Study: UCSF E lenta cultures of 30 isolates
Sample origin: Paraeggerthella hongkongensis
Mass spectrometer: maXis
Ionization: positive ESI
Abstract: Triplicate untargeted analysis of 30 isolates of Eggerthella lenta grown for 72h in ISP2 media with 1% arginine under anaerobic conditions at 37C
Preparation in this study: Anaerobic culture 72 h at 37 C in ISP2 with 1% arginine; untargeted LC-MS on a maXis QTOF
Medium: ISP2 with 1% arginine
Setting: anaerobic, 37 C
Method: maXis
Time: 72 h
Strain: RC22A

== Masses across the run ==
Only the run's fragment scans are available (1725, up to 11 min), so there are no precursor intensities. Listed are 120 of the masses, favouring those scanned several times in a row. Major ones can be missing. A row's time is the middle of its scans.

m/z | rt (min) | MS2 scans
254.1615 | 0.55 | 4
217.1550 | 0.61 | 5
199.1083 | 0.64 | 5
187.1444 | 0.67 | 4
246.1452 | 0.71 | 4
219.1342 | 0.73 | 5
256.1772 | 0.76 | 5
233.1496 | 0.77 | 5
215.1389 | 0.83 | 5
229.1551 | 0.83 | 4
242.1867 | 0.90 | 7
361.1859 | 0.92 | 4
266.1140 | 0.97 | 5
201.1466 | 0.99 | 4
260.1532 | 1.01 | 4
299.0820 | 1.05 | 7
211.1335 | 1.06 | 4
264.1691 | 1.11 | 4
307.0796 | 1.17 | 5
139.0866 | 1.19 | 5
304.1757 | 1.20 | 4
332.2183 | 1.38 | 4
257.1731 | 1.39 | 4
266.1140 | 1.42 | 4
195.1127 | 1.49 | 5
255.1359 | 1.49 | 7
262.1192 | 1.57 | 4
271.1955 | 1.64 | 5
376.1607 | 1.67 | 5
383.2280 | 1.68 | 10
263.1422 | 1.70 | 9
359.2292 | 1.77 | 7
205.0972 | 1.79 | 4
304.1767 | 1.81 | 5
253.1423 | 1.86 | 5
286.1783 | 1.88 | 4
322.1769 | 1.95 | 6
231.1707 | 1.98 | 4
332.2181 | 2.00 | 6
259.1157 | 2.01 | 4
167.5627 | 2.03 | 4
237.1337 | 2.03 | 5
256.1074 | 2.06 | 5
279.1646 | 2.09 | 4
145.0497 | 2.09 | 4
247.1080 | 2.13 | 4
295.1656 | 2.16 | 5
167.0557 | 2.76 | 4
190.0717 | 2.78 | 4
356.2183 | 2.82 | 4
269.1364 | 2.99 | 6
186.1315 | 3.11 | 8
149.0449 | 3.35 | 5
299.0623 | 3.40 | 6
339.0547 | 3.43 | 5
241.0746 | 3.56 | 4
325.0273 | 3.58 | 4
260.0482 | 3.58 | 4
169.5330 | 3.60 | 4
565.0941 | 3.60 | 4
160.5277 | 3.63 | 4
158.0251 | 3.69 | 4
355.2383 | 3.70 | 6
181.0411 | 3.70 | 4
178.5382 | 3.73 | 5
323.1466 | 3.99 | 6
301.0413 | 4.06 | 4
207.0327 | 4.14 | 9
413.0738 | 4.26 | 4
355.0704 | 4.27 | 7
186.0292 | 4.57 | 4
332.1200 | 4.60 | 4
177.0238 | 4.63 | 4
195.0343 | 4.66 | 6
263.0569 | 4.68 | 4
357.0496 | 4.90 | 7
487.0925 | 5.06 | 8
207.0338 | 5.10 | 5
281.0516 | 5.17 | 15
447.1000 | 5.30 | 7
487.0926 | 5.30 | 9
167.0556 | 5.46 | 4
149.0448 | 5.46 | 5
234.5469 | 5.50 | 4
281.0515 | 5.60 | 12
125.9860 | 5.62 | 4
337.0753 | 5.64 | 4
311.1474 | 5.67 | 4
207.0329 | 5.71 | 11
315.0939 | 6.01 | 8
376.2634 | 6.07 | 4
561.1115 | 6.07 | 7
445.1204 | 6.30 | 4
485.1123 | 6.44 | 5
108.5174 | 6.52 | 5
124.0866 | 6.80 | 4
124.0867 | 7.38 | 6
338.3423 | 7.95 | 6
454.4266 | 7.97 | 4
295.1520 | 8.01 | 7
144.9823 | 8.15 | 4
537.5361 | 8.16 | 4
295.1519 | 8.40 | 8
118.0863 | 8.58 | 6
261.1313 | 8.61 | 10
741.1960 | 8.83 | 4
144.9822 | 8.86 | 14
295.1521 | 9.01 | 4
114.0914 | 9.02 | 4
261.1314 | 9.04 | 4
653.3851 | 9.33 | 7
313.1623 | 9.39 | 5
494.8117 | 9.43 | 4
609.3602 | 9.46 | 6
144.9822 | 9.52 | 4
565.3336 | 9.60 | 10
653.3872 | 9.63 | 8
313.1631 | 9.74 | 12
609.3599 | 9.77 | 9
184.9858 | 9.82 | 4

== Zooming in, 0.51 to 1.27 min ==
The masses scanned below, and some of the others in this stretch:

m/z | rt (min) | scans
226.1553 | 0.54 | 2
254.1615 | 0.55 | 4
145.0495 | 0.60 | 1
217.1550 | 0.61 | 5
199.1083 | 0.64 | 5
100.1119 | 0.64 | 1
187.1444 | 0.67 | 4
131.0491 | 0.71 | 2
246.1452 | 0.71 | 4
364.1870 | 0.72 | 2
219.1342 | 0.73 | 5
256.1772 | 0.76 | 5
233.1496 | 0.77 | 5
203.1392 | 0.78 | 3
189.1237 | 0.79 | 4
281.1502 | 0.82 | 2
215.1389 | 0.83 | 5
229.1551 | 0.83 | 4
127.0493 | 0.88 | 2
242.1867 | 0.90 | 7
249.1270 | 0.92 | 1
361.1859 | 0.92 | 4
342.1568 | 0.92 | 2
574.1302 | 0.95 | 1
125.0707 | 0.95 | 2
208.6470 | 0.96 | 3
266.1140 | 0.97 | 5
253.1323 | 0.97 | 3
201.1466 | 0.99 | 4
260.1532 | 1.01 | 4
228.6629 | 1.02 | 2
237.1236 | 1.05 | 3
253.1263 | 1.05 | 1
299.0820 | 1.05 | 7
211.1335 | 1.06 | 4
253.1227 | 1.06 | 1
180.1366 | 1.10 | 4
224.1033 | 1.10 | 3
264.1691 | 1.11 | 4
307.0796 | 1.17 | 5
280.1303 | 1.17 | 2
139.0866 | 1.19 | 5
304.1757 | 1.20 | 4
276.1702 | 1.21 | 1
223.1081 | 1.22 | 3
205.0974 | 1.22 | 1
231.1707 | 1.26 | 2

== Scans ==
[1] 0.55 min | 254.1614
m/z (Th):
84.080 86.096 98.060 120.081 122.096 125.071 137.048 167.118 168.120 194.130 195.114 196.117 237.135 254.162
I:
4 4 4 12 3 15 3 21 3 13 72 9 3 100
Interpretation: The ion is C11H20N5O2+. Confidence 1.00. Class: Carboxylic acids and derivatives.
Peak formulas, by exact mass: 84.080 C5H10N+; 86.096 C5H12N+; 98.060 C5H8NO+; 120.081 C8H10N+; 122.096 C8H12N+; 125.071 C6H9N2O+; 167.118 C9H15N2O+ loss of C2H5N3O; 194.130 C10H16N3O+ loss of CH4N2O; 195.114 C10H15N2O2+ loss of CH5N3; 237.135 C11H17N4O2+ loss of NH3; 254.162 precursor

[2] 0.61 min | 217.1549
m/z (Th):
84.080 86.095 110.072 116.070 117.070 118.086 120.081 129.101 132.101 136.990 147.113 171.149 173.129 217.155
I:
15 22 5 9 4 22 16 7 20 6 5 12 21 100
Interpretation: Ion C10H21N2O3+, likely [M+H]+ of C10H20N2O3; structure open. Confidence 0.75. Class: Carboxylic acids and derivatives.
Peak formulas, by exact mass: 116.070 C5H10NO2+; 117.070 C9H9+; 118.086 C5H12NO2+ loss of C5H9NO; 120.081 C8H10N+; 132.101 C6H14NO2+ loss of C4H7NO; 147.113 C6H15N2O2+ loss of C4H6O; 171.149 C9H19N2O+ loss of CH2O2; 173.129 C8H17N2O2+ loss of C2H4O; 217.155 precursor

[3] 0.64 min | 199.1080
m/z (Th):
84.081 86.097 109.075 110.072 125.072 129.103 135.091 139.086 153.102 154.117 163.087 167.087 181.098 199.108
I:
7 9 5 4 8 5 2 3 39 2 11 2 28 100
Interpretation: The ion is C9H15N2O3+. Confidence 0.99.
Peak formulas, by exact mass: 84.081 C5H10N+; 86.097 C5H12N+; 129.103 C6H13N2O+ loss of C3H2O2; 135.091 C8H11N2+ loss of CH2O2 + H2O; 139.086 C7H11N2O+ loss of C2H4O2; 153.102 C8H13N2O+ loss of CH2O2; 163.087 C9H11N2O+ loss of 2 H2O; 181.098 C9H13N2O2+ loss of H2O; 199.108 precursor

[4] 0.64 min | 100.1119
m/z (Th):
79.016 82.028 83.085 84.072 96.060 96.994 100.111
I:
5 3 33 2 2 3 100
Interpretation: The ion is C6H14N+. Confidence 1.00.
Peak formulas, by exact mass: 83.085 C6H11+ loss of NH3; 100.111 precursor

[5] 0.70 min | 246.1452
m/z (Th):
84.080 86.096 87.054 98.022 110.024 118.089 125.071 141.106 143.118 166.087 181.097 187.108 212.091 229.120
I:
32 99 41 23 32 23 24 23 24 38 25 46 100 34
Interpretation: The ion is C10H20N3O4+. Confidence 0.97. Class: Carboxylic acids and derivatives.
Peak formulas, by exact mass: 84.080 C5H10N+; 86.096 C5H12N+; 110.024 C5H4NO2+; 125.071 C6H9N2O+; 143.118 C7H15N2O+; 166.087 C9H12NO2+; 181.097 C9H13N2O2+; 187.108 C8H15N2O3+ loss of C2H5NO
Chance of each structure for C10H19N3O4 [M+H]+: 0.15 Asparaginyl-Isoleucine, CCC(C)C(NC(=O)C(N)CC(N)=O)C(=O)O; 0.85 something else

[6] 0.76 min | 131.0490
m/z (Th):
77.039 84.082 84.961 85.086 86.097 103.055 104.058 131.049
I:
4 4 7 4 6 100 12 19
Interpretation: The ion is C9H7O+. This scan alone may not settle the call. Confidence 0.97.
Peak formulas, by exact mass: 77.039 C6H5+ loss of C3H2O; 103.055 C8H7+ loss of CO; 131.049 precursor

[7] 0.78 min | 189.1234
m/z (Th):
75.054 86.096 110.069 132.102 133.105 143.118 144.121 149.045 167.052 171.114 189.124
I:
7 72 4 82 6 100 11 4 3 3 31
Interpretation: Ion C8H17N2O3+, likely [M+H]+ of C8H16N2O3; structure open. Confidence 0.98. Class: Carboxylic acids and derivatives.
Peak formulas, by exact mass: 86.096 C5H12N+; 132.102 C6H14NO2+ loss of C2H3NO; 143.118 C7H15N2O+ loss of CH2O2; 189.124 precursor
Chance of each structure for C8H16N2O3 [M+H]+: 0.17 Gly-Ile, CCC(C)C(NC(=O)CN)C(=O)O; 0.83 something else

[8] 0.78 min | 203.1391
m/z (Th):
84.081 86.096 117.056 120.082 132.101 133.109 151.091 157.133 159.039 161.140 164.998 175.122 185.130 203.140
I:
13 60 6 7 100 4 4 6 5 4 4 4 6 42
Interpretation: Ion C9H19N2O3+, likely [M+H]+ of C9H18N2O3; structure open. Confidence 0.94. Class: Carboxylic acids and derivatives.
Peak formulas, by exact mass: 84.081 C5H10N+; 86.096 C5H12N+; 132.101 C6H14NO2+ loss of C3H5NO; 157.133 C8H17N2O+ loss of CH2O2; 185.130 C9H17N2O2+ loss of H2O; 203.140 precursor
Chance of each structure for C9H18N2O3 [M+H]+: 0.35 Ala-Leu, CC(C)CC(NC(=O)C(C)N)C(=O)O; 0.20 Ala-Ile, CCC(C)C(NC(=O)C(C)N)C(=O)O; 0.45 something else

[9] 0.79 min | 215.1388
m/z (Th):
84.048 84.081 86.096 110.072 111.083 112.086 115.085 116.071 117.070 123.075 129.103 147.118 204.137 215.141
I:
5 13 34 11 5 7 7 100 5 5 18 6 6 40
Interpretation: Ion C10H19N2O3+, likely [M+H]+ of C10H18N2O3; structure open. Confidence 0.83. Class: Carboxylic acids and derivatives.
Peak formulas, by exact mass: 84.081 C5H10N+; 86.096 C5H12N+; 116.071 C5H10NO2+ loss of C5H9NO; 117.070 C9H9+; 129.103 C6H13N2O+ loss of C4H6O2; 215.141 precursor

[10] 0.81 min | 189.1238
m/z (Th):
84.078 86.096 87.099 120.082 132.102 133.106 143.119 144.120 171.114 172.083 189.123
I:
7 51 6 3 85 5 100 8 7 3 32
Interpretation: Ion C8H17N2O3+, likely [M+H]+ of C8H16N2O3; structure open. Confidence 0.99. Class: Carboxylic acids and derivatives.
Peak formulas, by exact mass: 86.096 C5H12N+; 132.102 C6H14NO2+ loss of C2H3NO; 143.119 C7H15N2O+ loss of CH2O2; 171.114 C8H15N2O2+ loss of H2O; 189.123 precursor
Chance of each structure for C8H16N2O3 [M+H]+: 0.17 Gly-Ile, CCC(C)C(NC(=O)CN)C(=O)O; 0.83 something else

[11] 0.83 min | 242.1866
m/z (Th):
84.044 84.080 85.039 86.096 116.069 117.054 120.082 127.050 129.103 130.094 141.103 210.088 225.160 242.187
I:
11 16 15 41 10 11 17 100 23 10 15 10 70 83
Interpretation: The ion is C12H24N3O2+. Confidence 0.97.
Peak formulas, by exact mass: 84.044 C4H6NO+; 84.080 C5H10N+; 85.039 C3H5N2O+; 86.096 C5H12N+; 120.082 C8H10N+; 127.050 C5H7N2O2+; 129.103 C6H13N2O+; 141.103 C7H13N2O+; 225.160 C12H21N2O2+ loss of NH3; 242.187 precursor

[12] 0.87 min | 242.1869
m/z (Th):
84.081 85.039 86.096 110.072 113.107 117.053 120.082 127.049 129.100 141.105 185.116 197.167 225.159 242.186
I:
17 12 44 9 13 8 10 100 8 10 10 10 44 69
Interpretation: The ion is C12H24N3O2+. Confidence 0.97.
Peak formulas, by exact mass: 84.081 C5H10N+; 86.096 C5H12N+; 110.072 C5H8N3+; 113.107 C6H13N2+; 120.082 C8H10N+; 127.049 C5H7N2O2+; 225.159 C12H21N2O2+ loss of NH3; 242.186 precursor

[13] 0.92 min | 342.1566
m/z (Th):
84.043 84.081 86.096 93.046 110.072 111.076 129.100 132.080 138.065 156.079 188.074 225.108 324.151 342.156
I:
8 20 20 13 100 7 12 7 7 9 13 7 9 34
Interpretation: The ion is C17H20N5O3+. Confidence 0.99. Class: Carboxylic acids and derivatives.
Peak formulas, by exact mass: 84.081 C5H10N+; 86.096 C5H12N+; 93.046 C5H5N2+; 110.072 C5H8N3+; 132.080 C9H10N+; 342.156 precursor

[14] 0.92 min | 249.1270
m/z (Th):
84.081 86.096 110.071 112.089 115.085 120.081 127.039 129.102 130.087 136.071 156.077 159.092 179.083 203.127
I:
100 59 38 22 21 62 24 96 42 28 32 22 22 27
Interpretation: Small ions: 86.096 C5H12N+, 84.081 C5H10N+. Ranked ion formulas (unconfirmed): C10H21N2O3S+ 0.25.

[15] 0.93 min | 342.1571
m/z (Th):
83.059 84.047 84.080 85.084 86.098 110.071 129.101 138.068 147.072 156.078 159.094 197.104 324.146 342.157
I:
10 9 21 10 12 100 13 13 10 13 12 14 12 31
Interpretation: The ion is C17H20N5O3+. Confidence 0.97.
Peak formulas, by exact mass: 84.080 C5H10N+; 86.098 C5H12N+; 110.071 C5H8N3+; 138.068 C8H10O2+•; 156.078 C6H10N3O2+; 197.104 C8H13N4O2+; 324.146 C17H18N5O2+ loss of H2O; 342.157 precursor

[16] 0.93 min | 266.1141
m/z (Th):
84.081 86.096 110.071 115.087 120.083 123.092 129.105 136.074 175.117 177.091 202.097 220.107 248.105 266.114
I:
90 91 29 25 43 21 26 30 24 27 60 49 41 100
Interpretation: Ion formula probably C12H16N3O4+. Confidence 0.61.
Peak formulas, by exact mass: 84.081 C5H10N+; 86.096 C5H12N+; 110.071 C5H8N3+; 115.087 C5H11N2O+; 123.092 C7H11N2+; 177.091 C11H13O2+ loss of CH3N3O2; 202.097 C11H12N3O+ loss of CH2O2 + H2O; 220.107 C11H14N3O2+ loss of CH2O2; 248.105 C12H14N3O3+ loss of H2O; 266.114 precursor

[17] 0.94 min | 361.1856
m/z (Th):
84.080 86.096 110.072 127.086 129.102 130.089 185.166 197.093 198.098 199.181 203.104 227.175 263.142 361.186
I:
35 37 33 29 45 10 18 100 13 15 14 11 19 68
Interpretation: Small ions: 86.096 C5H12N+, 84.080 C5H10N+.

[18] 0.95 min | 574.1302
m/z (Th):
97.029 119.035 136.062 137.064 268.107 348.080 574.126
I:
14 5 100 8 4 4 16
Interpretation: Ion C19H25N7O12P+, likely [M+H]+ of C19H24N7O12P; structure open. Confidence 0.92.
Peak formulas, by exact mass: 97.029 C5H5O2+; 119.035 C5H3N4+; 136.062 C5H6N5+; 574.126 precursor
Chance of each structure for C19H24N7O12P [M+H]+: 0.16 Nc1ncnc2c1ncn2C1OC(CO)C(OP(=O)(O)OCC2OC(n3ccc(=O)[nH]c3=O)C(O)C2O)C1O; 0.07 Uridylyladenosine, Nc1ncnc2c1ncn2C1OC(COP(=O)(O)OC2C(CO)OC(n3ccc(=O)[nH]c3=O)C2O)C(O)C1O; 0.03 Nc1ncnc2c1ncn2C1OC(COP(=O)(O)OCC2OC(n3ccc(=O)[nH]c3=O)C(O)C2O)C(O)C1O; 0.74 something else

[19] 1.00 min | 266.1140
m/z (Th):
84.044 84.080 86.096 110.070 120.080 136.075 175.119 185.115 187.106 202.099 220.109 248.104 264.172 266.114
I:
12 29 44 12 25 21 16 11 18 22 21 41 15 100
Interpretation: Ion formula probably C12H16N3O4+. Confidence 0.60.
Peak formulas, by exact mass: 84.044 C4H6NO+; 84.080 C5H10N+; 86.096 C5H12N+; 120.080 C8H10N+; 202.099 C11H12N3O+ loss of CH2O2 + H2O; 220.109 C11H14N3O2+ loss of CH2O2; 248.104 C12H14N3O3+ loss of H2O; 266.114 precursor
Chance of each structure for C12H15N3O4 [M+H]+: 0.18 O=C(O)C(Cc1cnc[nH]1)NCc1ccc(CO)o1; 0.82 something else

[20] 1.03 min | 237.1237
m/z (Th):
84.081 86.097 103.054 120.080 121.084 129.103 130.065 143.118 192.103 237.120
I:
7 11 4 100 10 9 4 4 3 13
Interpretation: Ion C12H17N2O3+, likely [M+H]+ of C12H16N2O3; structure open. Confidence 0.95. Class: Carboxylic acids and derivatives.
Peak formulas, by exact mass: 84.081 C5H10N+; 86.097 C5H12N+; 120.080 C8H10N+; 129.103 C6H13N2O+

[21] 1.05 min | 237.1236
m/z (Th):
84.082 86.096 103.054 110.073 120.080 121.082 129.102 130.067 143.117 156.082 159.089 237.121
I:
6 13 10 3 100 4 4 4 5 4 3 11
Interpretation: Ion C12H17N2O3+, likely [M+H]+ of C12H16N2O3; structure open. Confidence 0.92. Class: Carboxylic acids and derivatives.
Peak formulas, by exact mass: 84.082 C5H10N+; 86.096 C5H12N+; 103.054 C8H7+; 120.080 C8H10N+

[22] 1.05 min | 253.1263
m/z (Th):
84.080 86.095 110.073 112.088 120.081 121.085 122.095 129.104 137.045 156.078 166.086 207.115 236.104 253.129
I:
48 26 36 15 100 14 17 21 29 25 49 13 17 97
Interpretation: Small ions: 84.080 C5H10N+.

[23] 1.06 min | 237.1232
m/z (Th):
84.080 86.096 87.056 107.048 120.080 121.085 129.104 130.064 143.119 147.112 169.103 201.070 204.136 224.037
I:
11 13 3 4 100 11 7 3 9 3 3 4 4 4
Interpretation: Ion C12H17N2O3+, likely [M+H]+ of C12H16N2O3; structure open. Confidence 0.94. Class: Carboxylic acids and derivatives.
Peak formulas, by exact mass: 84.080 C5H10N+; 86.096 C5H12N+; 120.080 C8H10N+

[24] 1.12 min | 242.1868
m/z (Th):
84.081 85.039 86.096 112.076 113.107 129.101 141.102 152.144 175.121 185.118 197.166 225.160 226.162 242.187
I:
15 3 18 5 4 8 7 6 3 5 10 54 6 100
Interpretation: Ion C12H24N3O2+, likely [M+H]+ of C12H23N3O2; structure open. Confidence 0.72.
Peak formulas, by exact mass: 84.081 C5H10N+; 85.039 C3H5N2O+; 86.096 C5H12N+; 112.076 C6H10NO+; 113.107 C6H13N2+; 141.102 C7H13N2O+; 152.144 C10H18N+ loss of C2H6N2O2; 197.166 C11H21N2O+ loss of CH3NO; 225.160 C12H21N2O2+ loss of NH3; 242.187 precursor
Chance of each structure for C12H23N3O2 [M+H]+: 0.40 3-(4-aminobutyl)-6-(2-methylpropyl)piperazine-2,5-dione, CC(C)CC1NC(=O)C(CCCCN)NC1=O; 0.10 3-(4-aminobutyl)-6-[(2S)-butan-2-yl]piperazine-2,5-dione, CCC(C)C1NC(=O)C(CCCCN)NC1=O (in silico); 0.50 something else

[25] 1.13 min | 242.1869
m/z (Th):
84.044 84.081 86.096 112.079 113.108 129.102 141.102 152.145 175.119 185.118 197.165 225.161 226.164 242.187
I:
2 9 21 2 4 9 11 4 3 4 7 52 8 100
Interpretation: Ion C12H24N3O2+, likely [M+H]+ of C12H23N3O2; structure open. Confidence 0.72.
Peak formulas, by exact mass: 84.081 C5H10N+; 86.096 C5H12N+; 113.108 C6H13N2+; 129.102 C6H13N2O+; 141.102 C7H13N2O+; 197.165 C11H21N2O+ loss of CH3NO; 225.161 C12H21N2O2+ loss of NH3; 242.187 precursor
Chance of each structure for C12H23N3O2 [M+H]+: 0.40 3-(4-aminobutyl)-6-(2-methylpropyl)piperazine-2,5-dione, CC(C)CC1NC(=O)C(CCCCN)NC1=O; 0.10 3-(4-aminobutyl)-6-[(2S)-butan-2-yl]piperazine-2,5-dione, CCC(C)C1NC(=O)C(CCCCN)NC1=O (in silico); 0.50 something else

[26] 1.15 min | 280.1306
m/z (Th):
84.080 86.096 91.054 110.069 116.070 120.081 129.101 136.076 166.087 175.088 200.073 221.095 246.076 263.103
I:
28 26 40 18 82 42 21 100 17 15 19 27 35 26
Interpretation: Ion C13H18N3O4+, likely [M+H]+ of C13H17N3O4; structure open. Confidence 0.94. Class: Carboxylic acids and derivatives.
Peak formulas, by exact mass: 84.080 C5H10N+; 86.096 C5H12N+; 91.054 C7H7+; 116.070 C5H10NO2+; 120.081 C8H10N+; 136.076 C8H10NO+; 166.087 C9H12NO2+; 263.103 C13H15N2O4+ loss of NH3

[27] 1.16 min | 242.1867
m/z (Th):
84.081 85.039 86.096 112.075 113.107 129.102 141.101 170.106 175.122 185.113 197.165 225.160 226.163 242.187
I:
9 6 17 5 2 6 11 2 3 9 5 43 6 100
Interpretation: Ion C12H24N3O2+, likely [M+H]+ of C12H23N3O2; structure open. Confidence 0.72.
Peak formulas, by exact mass: 84.081 C5H10N+; 85.039 C3H5N2O+; 86.096 C5H12N+; 112.075 C6H10NO+; 113.107 C6H13N2+; 129.102 C6H13N2O+; 197.165 C11H21N2O+ loss of CH3NO; 225.160 C12H21N2O2+ loss of NH3; 242.187 precursor
Chance of each structure for C12H23N3O2 [M+H]+: 0.40 3-(4-aminobutyl)-6-(2-methylpropyl)piperazine-2,5-dione, CC(C)CC1NC(=O)C(CCCCN)NC1=O; 0.10 3-(4-aminobutyl)-6-[(2S)-butan-2-yl]piperazine-2,5-dione, CCC(C)C1NC(=O)C(CCCCN)NC1=O (in silico); 0.50 something else

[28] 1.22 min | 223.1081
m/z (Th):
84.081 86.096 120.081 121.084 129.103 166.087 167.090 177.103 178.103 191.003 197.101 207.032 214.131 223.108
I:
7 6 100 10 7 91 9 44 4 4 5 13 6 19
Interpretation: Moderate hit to Glycyl-L-phenylalanine, NCC(=O)NC(Cc1ccccc1)C(=O)O; C11H14N2O3 as [M+H]+. The formula is firmer than the structure. Class: Organic acids and derivatives / Carboxylic acids and derivatives.
Peak formulas, by exact mass: 120.081 C8H10N+; 166.087 C9H12NO2+ loss of C2H3NO; 177.103 C10H13N2O+ loss of CH2O2; 223.108 precursor

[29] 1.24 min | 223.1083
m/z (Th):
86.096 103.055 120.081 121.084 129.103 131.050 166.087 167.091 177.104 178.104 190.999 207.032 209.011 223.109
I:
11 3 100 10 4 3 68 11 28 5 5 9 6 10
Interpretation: [M+H]+ of Glycyl-L-phenylalanine (C11H14N2O3); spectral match. NCC(=O)NC(Cc1ccccc1)C(=O)O. (Carboxylic acids and derivatives).
Peak formulas, by exact mass: 103.055 C8H7+; 120.081 C8H10N+ phenylalanine immonium; 131.050 C9H7O+ loss of C2H8N2O2; 166.087 C9H12NO2+ loss of C2H3NO; 177.104 C10H13N2O+ loss of CH2O2; 223.109 precursor

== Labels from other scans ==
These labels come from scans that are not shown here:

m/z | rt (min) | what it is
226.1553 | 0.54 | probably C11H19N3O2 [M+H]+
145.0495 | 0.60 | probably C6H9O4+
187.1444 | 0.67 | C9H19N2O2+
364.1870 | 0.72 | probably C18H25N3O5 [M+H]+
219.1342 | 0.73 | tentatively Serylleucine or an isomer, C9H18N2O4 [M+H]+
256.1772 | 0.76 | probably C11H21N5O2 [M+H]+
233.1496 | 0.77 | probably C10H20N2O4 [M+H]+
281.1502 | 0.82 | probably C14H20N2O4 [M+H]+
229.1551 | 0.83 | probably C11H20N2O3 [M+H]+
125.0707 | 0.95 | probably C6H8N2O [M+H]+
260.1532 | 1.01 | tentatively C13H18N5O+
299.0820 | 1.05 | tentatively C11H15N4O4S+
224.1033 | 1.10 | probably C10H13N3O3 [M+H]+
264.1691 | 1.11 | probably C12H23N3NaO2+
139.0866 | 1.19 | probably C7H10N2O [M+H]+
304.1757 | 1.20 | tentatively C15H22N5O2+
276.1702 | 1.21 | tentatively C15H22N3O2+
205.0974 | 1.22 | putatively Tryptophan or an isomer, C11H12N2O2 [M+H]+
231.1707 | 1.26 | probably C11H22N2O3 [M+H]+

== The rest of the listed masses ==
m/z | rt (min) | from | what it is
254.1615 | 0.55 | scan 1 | C11H20N5O2+
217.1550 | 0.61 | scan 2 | probably C10H20N2O3 [M+H]+
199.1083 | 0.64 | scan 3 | C9H15N2O3+
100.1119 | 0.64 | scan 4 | C6H14N+
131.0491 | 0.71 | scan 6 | probably C9H7O+
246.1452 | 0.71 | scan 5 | C10H20N3O4+
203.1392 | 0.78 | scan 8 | probably C9H18N2O3 [M+H]+
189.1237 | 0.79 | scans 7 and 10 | probably C8H16N2O3 [M+H]+
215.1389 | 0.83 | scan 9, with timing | probably [M+H-H2O]+ of the molecule that gives 233.1496 (C10H20N2O4)
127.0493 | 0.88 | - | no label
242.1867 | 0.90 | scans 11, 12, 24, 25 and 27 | probably C12H23N3O2 [M+H]+
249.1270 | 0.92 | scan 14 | no label
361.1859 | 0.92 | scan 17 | no label
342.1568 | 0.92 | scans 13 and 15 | C17H20N5O3+
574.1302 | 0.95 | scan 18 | probably C19H24N7O12P [M+H]+
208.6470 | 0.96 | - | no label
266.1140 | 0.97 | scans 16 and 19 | tentatively C12H16N3O4+
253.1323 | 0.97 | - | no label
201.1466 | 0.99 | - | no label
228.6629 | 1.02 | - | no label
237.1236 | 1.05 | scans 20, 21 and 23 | probably C12H16N2O3 [M+H]+
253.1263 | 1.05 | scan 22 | no label
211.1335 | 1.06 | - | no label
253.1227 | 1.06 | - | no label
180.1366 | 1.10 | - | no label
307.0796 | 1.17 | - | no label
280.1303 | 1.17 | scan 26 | probably C13H17N3O4 [M+H]+
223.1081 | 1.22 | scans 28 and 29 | putatively Glycyl-L-phenylalanine, C11H14N2O3 [M+H]+

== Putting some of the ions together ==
- At 0.77 min, 2 masses probably come from one molecule, C10H20N2O4: 233.1496 [M+H]+ and 215.1389 [M+H-H2O]+.